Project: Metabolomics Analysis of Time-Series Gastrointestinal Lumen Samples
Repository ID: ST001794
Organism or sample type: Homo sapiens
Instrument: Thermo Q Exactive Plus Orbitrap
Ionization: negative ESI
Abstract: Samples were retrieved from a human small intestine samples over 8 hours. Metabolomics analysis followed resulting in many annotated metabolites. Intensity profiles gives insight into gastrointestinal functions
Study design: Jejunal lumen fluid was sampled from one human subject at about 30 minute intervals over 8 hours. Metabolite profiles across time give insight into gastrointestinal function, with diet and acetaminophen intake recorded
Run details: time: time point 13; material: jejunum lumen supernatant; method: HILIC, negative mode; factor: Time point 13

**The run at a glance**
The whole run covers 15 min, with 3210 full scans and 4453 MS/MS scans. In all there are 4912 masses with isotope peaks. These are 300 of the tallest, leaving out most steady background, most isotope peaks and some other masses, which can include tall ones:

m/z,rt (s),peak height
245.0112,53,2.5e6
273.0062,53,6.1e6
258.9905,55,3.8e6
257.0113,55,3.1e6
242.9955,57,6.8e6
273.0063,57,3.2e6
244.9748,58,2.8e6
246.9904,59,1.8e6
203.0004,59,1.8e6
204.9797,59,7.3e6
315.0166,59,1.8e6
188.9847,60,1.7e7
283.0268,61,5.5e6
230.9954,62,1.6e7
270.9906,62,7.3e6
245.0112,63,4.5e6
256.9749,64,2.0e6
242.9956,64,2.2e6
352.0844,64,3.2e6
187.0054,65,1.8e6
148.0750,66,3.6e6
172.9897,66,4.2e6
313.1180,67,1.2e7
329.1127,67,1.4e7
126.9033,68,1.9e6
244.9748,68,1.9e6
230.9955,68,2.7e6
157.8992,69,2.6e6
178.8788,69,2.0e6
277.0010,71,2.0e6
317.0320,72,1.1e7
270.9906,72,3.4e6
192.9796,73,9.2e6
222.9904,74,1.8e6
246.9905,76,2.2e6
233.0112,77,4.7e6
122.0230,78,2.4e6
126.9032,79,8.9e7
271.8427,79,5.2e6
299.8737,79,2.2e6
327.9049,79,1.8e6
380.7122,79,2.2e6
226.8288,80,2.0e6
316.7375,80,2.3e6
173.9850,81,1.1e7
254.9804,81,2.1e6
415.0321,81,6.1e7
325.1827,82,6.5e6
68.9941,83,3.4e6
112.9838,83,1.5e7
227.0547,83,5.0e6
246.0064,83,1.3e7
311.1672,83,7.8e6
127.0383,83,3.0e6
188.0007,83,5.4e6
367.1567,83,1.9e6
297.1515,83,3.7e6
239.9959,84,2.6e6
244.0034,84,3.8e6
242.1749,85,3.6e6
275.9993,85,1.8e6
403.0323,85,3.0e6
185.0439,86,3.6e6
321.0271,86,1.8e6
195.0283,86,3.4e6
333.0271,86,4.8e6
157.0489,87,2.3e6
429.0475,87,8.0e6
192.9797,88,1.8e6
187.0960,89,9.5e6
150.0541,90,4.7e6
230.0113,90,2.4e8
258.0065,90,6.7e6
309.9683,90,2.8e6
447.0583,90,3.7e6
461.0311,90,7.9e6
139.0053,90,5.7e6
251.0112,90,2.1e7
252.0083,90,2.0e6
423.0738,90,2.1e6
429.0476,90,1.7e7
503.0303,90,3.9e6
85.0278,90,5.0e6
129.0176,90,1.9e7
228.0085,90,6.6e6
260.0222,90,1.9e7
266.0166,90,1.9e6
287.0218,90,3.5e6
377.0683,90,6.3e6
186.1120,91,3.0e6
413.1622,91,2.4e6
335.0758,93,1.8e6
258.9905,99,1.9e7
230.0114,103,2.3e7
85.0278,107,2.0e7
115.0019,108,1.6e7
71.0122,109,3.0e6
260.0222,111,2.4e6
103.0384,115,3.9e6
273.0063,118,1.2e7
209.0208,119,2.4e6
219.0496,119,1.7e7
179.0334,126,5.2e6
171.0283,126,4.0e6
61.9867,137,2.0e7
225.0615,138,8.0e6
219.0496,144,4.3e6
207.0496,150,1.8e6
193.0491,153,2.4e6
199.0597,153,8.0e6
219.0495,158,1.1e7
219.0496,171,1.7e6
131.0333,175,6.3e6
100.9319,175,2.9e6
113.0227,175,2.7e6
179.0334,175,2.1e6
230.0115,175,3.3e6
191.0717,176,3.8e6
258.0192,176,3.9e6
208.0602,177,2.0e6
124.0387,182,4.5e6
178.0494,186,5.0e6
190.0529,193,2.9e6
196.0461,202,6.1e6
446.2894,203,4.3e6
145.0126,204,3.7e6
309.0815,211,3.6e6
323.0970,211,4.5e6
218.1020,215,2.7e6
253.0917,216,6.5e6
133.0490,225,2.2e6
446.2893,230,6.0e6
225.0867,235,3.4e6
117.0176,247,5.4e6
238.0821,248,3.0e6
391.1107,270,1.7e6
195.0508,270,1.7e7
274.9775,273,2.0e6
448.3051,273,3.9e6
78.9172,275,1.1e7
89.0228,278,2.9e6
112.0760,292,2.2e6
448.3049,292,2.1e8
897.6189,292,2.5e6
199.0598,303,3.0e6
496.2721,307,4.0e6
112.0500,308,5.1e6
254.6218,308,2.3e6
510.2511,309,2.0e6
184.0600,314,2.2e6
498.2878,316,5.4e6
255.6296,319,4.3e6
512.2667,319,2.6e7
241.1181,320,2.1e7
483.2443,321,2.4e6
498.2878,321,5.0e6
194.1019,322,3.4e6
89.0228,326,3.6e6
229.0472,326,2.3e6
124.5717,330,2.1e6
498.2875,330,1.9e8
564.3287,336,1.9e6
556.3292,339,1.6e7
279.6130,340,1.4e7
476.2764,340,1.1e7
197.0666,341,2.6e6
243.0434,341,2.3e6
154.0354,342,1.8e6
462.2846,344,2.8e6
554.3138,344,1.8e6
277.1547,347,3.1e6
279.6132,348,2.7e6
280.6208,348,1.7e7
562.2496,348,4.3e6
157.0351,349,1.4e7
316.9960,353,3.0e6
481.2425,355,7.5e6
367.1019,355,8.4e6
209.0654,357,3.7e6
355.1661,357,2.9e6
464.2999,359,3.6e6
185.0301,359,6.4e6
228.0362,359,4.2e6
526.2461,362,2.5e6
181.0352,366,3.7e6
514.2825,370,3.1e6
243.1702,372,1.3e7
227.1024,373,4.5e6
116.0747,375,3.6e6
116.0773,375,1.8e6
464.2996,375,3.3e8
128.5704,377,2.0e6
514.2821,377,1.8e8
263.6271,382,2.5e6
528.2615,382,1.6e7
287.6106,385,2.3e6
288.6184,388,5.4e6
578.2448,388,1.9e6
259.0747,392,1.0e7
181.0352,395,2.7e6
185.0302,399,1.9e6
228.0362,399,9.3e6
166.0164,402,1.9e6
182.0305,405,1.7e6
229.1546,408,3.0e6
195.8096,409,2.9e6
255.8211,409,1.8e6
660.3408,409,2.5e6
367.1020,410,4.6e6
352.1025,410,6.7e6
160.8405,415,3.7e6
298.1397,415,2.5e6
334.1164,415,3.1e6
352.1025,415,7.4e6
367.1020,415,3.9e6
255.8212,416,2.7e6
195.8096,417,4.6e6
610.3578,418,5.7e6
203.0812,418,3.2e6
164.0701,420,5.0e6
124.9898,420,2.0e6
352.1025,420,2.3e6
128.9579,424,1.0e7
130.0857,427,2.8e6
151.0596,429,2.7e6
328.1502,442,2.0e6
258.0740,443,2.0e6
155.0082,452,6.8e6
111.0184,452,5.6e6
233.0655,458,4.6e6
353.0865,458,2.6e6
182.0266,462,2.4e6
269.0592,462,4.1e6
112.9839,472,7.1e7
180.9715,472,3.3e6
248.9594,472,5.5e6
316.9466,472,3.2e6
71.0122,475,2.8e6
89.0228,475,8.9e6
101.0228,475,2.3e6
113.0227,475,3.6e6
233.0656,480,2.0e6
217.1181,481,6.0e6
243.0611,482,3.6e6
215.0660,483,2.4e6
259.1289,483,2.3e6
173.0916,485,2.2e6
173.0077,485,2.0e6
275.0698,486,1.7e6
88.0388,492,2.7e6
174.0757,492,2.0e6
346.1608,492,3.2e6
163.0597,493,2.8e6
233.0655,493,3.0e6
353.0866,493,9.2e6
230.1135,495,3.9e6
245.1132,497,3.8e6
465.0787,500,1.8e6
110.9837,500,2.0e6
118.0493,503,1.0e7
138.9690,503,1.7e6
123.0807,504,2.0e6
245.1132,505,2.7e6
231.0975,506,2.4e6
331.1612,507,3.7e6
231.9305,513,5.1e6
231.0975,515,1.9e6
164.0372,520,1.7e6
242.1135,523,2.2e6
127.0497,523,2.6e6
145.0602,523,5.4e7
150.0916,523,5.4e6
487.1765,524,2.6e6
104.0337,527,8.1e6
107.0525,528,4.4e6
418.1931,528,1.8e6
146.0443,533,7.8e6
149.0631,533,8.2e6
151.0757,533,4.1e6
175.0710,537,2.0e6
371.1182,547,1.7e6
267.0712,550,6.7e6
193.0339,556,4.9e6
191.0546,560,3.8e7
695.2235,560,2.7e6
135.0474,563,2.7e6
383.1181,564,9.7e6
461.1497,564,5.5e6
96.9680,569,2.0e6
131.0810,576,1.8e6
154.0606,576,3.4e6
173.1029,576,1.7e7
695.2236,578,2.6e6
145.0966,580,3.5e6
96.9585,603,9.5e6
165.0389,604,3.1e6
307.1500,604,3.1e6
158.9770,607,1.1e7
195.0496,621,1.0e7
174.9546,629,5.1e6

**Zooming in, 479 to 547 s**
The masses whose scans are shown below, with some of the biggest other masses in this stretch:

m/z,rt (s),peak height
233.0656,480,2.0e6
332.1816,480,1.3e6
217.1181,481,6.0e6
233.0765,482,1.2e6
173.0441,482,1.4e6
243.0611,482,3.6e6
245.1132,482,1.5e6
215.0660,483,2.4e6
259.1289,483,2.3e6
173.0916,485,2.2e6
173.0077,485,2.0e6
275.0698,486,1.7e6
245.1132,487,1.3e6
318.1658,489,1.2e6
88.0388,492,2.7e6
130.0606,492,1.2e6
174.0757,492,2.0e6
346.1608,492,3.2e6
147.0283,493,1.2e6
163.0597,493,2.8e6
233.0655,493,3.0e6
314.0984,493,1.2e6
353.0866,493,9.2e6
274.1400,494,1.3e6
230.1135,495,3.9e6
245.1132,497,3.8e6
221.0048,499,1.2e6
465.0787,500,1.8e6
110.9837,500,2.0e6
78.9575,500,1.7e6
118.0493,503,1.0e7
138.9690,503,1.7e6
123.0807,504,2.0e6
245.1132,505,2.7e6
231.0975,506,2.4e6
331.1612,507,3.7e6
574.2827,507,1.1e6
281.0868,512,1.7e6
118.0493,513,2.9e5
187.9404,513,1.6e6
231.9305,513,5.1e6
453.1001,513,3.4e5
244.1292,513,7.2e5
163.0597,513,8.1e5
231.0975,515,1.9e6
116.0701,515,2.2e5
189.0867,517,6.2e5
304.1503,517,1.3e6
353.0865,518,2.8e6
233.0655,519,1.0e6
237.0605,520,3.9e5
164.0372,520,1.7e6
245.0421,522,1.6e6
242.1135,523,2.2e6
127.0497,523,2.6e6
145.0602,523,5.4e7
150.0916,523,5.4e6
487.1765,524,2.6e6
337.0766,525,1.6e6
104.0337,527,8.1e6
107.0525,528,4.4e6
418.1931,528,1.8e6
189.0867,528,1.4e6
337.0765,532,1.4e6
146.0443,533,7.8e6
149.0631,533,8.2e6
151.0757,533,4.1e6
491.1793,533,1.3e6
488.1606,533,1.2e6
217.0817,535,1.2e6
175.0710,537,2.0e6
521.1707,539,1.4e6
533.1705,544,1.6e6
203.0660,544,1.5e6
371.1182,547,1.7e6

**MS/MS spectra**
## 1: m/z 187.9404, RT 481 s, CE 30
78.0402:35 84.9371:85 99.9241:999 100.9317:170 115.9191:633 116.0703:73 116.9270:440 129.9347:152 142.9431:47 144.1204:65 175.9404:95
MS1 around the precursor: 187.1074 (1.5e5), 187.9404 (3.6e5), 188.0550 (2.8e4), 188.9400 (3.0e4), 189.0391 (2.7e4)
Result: Reads as inorganic or metal-containing ion.

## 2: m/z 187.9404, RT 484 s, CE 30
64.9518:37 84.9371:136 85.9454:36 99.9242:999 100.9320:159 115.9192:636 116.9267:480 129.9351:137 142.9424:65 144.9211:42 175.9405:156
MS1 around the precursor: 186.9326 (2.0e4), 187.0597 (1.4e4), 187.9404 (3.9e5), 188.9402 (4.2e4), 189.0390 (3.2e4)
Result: Reads as inorganic or metal-containing ion.

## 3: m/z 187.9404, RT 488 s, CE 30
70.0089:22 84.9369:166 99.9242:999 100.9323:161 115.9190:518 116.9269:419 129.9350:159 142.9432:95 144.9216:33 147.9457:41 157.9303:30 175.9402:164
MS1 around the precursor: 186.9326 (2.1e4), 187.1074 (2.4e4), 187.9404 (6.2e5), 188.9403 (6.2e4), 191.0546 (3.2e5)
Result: Reads as inorganic or metal-containing ion.

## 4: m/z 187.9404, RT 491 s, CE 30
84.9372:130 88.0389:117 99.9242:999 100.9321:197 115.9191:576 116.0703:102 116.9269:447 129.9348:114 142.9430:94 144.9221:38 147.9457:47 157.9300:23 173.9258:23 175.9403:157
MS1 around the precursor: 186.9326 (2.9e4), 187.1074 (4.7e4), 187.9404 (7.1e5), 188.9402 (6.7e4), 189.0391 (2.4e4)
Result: Reads as inorganic or metal-containing ion.

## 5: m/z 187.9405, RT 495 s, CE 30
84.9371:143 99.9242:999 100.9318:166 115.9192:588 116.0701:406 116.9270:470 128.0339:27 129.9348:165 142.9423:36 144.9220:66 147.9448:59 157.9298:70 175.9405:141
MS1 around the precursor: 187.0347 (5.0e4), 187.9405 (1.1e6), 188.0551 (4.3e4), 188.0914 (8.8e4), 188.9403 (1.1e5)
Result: Reads as inorganic or metal-containing ion.

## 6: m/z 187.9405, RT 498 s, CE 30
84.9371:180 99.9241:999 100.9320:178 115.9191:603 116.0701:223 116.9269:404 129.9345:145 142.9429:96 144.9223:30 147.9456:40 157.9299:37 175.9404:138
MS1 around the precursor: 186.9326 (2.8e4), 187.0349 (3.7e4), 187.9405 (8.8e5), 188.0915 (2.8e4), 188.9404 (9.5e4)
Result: Reads as inorganic or metal-containing ion.

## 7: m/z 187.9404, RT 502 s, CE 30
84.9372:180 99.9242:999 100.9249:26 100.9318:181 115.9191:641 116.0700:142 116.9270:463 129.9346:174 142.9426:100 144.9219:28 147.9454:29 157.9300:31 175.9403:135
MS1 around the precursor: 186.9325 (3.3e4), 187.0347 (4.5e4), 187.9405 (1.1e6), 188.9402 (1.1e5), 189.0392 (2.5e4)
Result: Reads as inorganic or metal-containing ion.

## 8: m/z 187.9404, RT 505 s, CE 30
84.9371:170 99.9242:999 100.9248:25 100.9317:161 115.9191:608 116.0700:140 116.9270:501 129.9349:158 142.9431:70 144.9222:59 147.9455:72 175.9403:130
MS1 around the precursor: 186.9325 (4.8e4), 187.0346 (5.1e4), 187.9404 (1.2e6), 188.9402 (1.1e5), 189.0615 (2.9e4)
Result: Reads as inorganic or metal-containing ion.

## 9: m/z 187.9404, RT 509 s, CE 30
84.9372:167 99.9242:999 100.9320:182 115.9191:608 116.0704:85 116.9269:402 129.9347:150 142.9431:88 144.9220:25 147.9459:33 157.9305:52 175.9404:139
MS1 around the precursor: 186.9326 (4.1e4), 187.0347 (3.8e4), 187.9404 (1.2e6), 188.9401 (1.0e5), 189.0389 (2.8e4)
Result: Reads as inorganic or metal-containing ion.

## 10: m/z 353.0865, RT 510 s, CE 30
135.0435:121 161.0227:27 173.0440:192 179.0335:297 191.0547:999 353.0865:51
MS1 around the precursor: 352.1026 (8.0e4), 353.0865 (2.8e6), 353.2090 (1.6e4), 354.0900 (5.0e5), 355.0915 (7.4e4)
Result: Putatively Chlorogenic Acid (C16H18O9, [M-H]-): O=C(C=Cc1ccc(O)c(O)c1)OC1CC(O)(C(=O)O)CC(O)C1O Alternative with the same formula: Cryptochlorogenic acid (O=C(C=Cc1ccc(O)c(O)c1)OC1C(O)CC(O)(C(=O)O)CC1O). Belongs to Organic oxygen compounds / Organooxygen compounds.
Annotated peaks: 135.0435 C8H7O2-; 161.0227 C9H5O3- (loss of C7H12O6); 173.0440 C7H9O5- (loss of C9H8O4); 179.0335 C9H7O4- (loss of C7H10O5); 191.0547 C7H11O6- (loss of C9H6O3); 353.0865 precursor

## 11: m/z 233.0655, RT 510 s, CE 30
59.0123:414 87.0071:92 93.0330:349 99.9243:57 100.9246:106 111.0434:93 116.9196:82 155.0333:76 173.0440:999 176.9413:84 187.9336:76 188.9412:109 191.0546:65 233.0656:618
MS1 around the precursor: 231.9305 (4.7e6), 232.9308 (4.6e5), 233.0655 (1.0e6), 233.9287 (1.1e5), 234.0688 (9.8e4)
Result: Composition C9H13O7-; not identified further. Class: Organooxygen compounds.
Annotated peaks: 59.0123 C2H3O2- (loss of C7H10O5); 87.0071 C3H3O3- (loss of C6H10O4); 93.0330 C6H5O- (loss of C3H8O6); 111.0434 C6H7O2- (loss of C3H6O5); 155.0333 C7H7O4- (loss of C2H6O3); 173.0440 C7H9O5- (loss of C2H4O2); 191.0546 C7H11O6- (loss of C2H2O); 233.0656 precursor

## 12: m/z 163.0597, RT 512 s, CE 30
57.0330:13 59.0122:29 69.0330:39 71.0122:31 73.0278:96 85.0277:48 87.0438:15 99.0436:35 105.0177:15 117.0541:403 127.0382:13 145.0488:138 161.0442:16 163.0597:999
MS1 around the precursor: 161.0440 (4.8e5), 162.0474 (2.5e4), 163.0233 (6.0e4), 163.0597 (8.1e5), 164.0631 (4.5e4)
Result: Composition C6H11O5-; not identified further.
Annotated peaks: 59.0122 C2H3O2- (loss of C4H8O3); 69.0330 C4H5O- (loss of C2H6O4); 71.0122 C3H3O2- (loss of C3H8O3); 73.0278 C3H5O2- (loss of C3H6O3); 85.0277 C4H5O2- (loss of C2H6O3); 99.0436 C5H7O2- (loss of CH2O2 + H2O); 117.0541 C5H9O3- (loss of CH2O2); 145.0488 C6H9O4- (loss of H2O); 163.0597 precursor

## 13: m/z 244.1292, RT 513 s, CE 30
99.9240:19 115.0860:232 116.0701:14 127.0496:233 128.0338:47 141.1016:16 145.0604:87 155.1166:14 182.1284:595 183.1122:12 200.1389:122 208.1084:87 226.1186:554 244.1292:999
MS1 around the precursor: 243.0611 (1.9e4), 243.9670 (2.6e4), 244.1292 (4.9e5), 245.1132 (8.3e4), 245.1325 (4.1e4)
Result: Composition C10H18N3O4-; not identified further. Class: Carboxylic acids and derivatives.
Annotated peaks: 115.0860 C5H11N2O- (loss of C5H7NO3); 127.0496 C5H7N2O2- (loss of C5H11NO2); 128.0338 C5H6NO3- (loss of C5H12N2O); 145.0604 C5H9N2O3- (loss of C5H9NO); 182.1284 C9H16N3O- (loss of CH2O3); 200.1389 C9H18N3O2- (loss of CO2); 208.1084 C10H14N3O2- (loss of 2 H2O); 226.1186 C10H16N3O3- (loss of H2O); 244.1292 precursor

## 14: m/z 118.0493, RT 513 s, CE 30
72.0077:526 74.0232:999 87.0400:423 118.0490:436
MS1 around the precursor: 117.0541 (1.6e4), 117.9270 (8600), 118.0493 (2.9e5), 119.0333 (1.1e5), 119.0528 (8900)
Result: Ion C4H8NO3-, likely [M-H]- of C4H9NO3; structure open. This scan alone may not settle the call.
Candidates for C4H9NO3 [M-H]-, with the chance of each: 0.08 threonine, CC(O)C(N)C(=O)O; 0.07 2,3-dihydroxybutanamide, CC(O)C(O)C(N)=O; 0.04 O-methylserine, COCC(N)C(=O)O; 0.81 something else
Annotated peaks: 72.0077 C2H2NO2- (loss of C2H6O); 74.0232 C2H4NO2- (loss of C2H4O); 118.0490 precursor

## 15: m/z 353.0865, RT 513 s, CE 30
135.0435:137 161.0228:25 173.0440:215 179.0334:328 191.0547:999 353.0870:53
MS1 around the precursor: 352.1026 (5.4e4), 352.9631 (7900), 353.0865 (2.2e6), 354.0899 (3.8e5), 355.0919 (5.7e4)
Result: Chlorogenic Acid, C16H18O9, [M-H]-, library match (level 2). SMILES O=C(C=Cc1ccc(O)c(O)c1)OC1CC(O)(C(=O)O)CC(O)C1O Alternative with the same formula: Cryptochlorogenic acid (O=C(C=Cc1ccc(O)c(O)c1)OC1C(O)CC(O)(C(=O)O)CC1O). (Organic oxygen compounds > Organooxygen compounds).
Annotated peaks: 135.0435 C8H7O2-; 161.0228 C9H5O3- (loss of C7H12O6); 173.0440 C7H9O5- (loss of C9H8O4); 179.0334 C9H7O4- (loss of C7H10O5); 191.0547 C7H11O6- (loss of C9H6O3); 353.0870 precursor

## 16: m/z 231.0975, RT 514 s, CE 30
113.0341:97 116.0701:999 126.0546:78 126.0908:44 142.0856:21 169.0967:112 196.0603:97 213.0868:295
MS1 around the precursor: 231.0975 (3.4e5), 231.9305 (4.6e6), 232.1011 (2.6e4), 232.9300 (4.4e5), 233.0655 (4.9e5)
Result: Composition C9H15N2O5-; not identified further. Class: Carboxylic acids and derivatives.
Annotated peaks: 113.0341 C4H5N2O2- (loss of C5H10O3); 116.0701 C5H10NO2- (loss of C4H5NO3); 126.0546 C6H8NO2- (loss of C3H7NO3); 126.0908 C7H12NO- (loss of C2H3NO4); 169.0967 C8H13N2O2- (loss of CH2O3); 196.0603 C9H10NO4- (loss of H2O + NH3); 213.0868 C9H13N2O4- (loss of H2O)

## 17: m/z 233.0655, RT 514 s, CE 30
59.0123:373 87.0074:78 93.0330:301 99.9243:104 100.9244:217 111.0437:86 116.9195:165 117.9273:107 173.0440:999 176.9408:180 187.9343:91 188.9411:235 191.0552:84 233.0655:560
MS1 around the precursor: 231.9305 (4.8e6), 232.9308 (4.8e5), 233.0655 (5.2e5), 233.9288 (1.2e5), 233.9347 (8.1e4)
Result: Composition C9H13O7-; not identified further. Class: Organooxygen compounds.
Annotated peaks: 59.0123 C2H3O2- (loss of C7H10O5); 87.0074 C3H3O3- (loss of C6H10O4); 93.0330 C6H5O- (loss of C3H8O6); 111.0437 C6H7O2- (loss of C3H6O5); 173.0440 C7H9O5- (loss of C2H4O2); 191.0552 C7H11O6- (loss of C2H2O); 233.0655 precursor

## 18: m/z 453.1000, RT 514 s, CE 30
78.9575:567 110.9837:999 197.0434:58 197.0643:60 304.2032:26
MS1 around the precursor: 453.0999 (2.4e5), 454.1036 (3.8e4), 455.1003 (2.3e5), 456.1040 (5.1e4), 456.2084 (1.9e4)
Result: Ranked ion formulas (unconfirmed): C14H22N4O11P-, score 0.38; C14H26ClO14-, score 0.09. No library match.

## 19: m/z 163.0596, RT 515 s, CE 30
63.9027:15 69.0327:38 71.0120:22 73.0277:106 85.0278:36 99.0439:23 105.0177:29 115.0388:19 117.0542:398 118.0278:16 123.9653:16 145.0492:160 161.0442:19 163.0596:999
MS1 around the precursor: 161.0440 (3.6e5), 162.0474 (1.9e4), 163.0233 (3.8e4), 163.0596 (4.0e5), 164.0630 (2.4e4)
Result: Composition C6H11O5-; not identified further.
Annotated peaks: 69.0327 C4H5O- (loss of C2H6O4); 71.0120 C3H3O2- (loss of C3H8O3); 73.0277 C3H5O2- (loss of C3H6O3); 85.0278 C4H5O2- (loss of C2H6O3); 99.0439 C5H7O2- (loss of CH2O2 + H2O); 105.0177 C3H5O4- (loss of C3H6O); 115.0388 C5H7O3- (loss of CH4O2); 117.0542 C5H9O3- (loss of CH2O2); 145.0492 C6H9O4- (loss of H2O); 163.0596 precursor

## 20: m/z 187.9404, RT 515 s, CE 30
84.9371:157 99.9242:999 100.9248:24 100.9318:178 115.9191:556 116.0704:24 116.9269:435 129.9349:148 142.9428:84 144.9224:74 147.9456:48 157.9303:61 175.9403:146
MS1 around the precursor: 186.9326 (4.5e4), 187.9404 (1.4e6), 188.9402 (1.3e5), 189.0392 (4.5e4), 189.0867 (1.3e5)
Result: Reads as inorganic or metal-containing ion.

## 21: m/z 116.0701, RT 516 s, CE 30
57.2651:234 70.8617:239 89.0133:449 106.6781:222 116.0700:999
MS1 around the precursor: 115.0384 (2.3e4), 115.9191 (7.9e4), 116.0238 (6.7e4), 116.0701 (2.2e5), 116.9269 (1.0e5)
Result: Comes out with scan 16, whose fragments include this mass, so it may be a piece formed before the scan. From this scan alone: Composition C5H10NO2-; not identified further. Possibly formed in the source.

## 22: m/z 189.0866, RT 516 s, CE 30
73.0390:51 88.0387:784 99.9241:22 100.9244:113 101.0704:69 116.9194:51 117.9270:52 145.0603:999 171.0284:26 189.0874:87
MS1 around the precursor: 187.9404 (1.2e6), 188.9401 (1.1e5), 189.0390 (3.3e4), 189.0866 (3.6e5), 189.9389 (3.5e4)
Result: [M-H]- of C7H14N2O4; a weak lead is H-thr-ala-oh, CC(NC(=O)C(N)C(C)O)C(=O)O or something close to it. Class: Carboxylic acids and derivatives.
Annotated peaks: 73.0390 C2H5N2O- (loss of C5H8O3); 88.0387 C3H6NO2- (loss of C4H7NO2); 101.0704 C4H9N2O- (loss of C3H4O3); 145.0603 C5H9N2O3- (loss of C2H4O); 189.0874 precursor

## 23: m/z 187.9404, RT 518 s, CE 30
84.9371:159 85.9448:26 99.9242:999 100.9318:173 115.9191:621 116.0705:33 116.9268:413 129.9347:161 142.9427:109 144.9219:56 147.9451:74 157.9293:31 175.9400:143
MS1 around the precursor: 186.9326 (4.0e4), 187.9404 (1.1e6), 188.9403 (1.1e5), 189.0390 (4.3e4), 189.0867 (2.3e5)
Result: Reads as inorganic or metal-containing ion.

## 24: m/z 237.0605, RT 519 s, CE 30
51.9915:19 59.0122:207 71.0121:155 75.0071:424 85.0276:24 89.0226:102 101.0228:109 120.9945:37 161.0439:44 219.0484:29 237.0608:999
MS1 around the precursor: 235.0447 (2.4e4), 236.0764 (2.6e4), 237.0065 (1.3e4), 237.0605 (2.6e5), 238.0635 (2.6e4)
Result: Composition C8H13O8-; not identified further.
Annotated peaks: 59.0122 C2H3O2- (loss of C6H10O6); 71.0121 C3H3O2- (loss of C5H10O6); 75.0071 C2H3O3- (loss of C6H10O5); 85.0276 C4H5O2- (loss of C4H8O6); 89.0226 C3H5O3- (loss of C5H8O5); 101.0228 C4H5O3- (loss of C4H8O5); 161.0439 C6H9O5- (loss of C2H4O3); 219.0484 C8H11O7- (loss of H2O); 237.0608 precursor

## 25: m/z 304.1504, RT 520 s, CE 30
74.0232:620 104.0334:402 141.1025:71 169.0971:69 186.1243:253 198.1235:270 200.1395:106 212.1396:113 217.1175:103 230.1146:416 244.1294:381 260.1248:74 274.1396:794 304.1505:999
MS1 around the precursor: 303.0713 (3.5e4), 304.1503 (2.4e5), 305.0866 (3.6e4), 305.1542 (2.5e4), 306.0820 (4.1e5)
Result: Composition C12H22N3O6-; not identified further. Class: Polypeptides.
Annotated peaks: 74.0232 C2H4NO2-; 104.0334 C3H6NO3-; 141.1025 C7H13N2O- (loss of C5H9NO5); 169.0971 C8H13N2O2- (loss of C4H9NO4); 198.1235 C9H16N3O2- (loss of C3H6O4); 212.1396 C10H18N3O2- (loss of C2H4O4); 217.1175 C9H17N2O4- (loss of C3H5NO2); 274.1396 C11H20N3O5- (loss of CH2O); 304.1505 precursor

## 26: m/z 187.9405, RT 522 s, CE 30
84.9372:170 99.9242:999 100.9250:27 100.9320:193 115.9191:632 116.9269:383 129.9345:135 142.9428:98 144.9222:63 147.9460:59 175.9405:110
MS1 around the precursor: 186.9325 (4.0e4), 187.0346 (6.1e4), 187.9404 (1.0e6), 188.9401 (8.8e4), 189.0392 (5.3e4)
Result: Reads as inorganic or metal-containing ion.

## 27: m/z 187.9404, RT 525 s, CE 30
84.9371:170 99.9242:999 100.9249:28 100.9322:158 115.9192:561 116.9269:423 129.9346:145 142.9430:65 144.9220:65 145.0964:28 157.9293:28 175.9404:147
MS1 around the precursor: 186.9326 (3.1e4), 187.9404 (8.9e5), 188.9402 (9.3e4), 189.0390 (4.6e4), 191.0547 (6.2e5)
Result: Reads as inorganic or metal-containing ion.

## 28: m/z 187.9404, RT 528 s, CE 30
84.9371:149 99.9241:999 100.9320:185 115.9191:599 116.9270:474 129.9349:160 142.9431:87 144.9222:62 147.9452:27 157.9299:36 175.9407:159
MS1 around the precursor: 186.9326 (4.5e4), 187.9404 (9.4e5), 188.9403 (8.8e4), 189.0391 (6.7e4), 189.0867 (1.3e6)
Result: Reads as inorganic or metal-containing ion.

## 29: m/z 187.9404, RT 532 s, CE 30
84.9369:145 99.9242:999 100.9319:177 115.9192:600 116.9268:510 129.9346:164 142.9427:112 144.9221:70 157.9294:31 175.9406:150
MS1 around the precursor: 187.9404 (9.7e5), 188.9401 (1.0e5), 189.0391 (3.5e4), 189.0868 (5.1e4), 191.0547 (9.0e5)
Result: Reads as inorganic or metal-containing ion.

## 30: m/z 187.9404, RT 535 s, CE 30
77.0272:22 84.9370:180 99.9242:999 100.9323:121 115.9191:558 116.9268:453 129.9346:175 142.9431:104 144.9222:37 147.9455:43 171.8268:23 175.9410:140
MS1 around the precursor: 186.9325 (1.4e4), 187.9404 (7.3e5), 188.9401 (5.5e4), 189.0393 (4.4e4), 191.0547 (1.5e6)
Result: Reads as inorganic or metal-containing ion.

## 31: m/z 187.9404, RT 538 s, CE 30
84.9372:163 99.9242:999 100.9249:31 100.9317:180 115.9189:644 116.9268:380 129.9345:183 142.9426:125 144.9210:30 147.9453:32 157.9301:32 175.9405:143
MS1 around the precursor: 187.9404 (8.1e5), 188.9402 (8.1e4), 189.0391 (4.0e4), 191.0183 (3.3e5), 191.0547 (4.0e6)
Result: Reads as inorganic or metal-containing ion.

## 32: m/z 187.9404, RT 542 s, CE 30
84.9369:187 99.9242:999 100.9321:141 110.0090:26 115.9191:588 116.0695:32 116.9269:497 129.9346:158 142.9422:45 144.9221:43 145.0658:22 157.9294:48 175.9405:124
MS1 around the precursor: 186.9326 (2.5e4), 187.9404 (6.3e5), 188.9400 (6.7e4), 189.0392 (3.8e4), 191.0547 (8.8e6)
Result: Reads as inorganic or metal-containing ion.

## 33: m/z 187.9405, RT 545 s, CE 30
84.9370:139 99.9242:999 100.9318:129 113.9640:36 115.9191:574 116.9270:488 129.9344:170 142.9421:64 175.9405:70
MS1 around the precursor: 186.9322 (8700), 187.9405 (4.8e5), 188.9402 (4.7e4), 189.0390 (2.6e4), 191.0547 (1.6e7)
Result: Reads as inorganic or metal-containing ion.

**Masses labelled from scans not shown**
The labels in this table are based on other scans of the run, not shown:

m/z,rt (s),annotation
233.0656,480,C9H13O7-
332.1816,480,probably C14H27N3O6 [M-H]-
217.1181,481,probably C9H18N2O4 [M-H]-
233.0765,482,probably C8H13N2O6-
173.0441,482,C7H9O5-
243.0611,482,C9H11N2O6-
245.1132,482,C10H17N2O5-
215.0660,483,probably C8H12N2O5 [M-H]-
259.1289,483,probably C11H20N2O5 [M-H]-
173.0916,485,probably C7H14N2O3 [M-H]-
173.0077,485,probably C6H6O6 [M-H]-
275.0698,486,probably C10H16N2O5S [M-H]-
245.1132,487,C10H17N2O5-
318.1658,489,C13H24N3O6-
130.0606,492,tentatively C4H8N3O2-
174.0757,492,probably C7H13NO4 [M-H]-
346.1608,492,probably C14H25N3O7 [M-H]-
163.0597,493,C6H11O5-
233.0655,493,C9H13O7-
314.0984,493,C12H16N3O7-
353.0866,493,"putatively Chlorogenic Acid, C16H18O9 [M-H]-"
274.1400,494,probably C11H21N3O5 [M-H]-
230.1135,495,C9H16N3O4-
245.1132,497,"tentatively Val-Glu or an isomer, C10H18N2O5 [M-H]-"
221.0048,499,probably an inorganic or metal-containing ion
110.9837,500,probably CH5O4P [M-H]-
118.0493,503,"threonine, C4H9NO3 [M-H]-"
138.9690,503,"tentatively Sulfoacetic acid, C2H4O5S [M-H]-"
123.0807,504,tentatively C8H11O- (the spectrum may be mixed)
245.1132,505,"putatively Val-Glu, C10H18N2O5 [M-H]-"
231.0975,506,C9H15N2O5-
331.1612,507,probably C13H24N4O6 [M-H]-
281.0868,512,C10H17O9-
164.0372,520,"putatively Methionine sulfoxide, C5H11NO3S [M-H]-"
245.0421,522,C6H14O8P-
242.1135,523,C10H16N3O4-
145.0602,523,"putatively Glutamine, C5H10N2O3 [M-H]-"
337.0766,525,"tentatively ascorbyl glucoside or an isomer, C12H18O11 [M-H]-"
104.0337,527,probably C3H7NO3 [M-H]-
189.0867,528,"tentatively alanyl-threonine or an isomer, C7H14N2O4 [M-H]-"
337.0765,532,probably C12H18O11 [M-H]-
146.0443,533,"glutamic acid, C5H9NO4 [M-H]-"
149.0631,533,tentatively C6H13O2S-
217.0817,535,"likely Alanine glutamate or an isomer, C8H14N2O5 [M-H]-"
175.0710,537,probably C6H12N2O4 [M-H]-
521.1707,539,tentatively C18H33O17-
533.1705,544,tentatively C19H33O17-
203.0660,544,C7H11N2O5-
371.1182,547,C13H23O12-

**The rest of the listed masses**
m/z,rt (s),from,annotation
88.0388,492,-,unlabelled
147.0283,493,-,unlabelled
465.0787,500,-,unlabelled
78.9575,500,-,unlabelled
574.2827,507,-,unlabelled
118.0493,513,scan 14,probably C4H9NO3 [M-H]-
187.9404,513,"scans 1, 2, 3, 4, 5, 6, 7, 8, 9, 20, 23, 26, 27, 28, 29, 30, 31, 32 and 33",probably an inorganic or metal-containing ion
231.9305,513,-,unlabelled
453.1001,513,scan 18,unlabelled
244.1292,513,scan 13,C10H18N3O4-
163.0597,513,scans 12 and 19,C6H11O5-
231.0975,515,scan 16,C9H15N2O5-
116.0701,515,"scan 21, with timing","C5H10NO2-, probably an in-source fragment of the molecule that gives 231.0975 (C9H15N2O5-)"
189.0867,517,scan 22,"tentatively H-thr-ala-oh or an isomer, C7H14N2O4 [M-H]-"
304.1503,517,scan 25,C12H22N3O6-
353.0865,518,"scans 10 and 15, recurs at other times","putatively Chlorogenic Acid or an isomer, C16H18O9 [M-H]- (perhaps background, or a peak's tail)"
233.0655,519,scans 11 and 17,C9H13O7-
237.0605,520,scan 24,C8H13O8-
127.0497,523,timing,probably [M-H-H2O]- of the molecule that gives 145.0602 (putatively Glutamine)
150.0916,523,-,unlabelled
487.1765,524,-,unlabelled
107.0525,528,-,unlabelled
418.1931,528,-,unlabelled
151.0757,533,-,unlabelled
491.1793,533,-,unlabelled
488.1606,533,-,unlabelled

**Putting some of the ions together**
- At 523 s, 2 masses probably come from one molecule, putatively Glutamine (C5H10N2O3): 145.0602 [M-H]- and 127.0497 [M-H-H2O]-.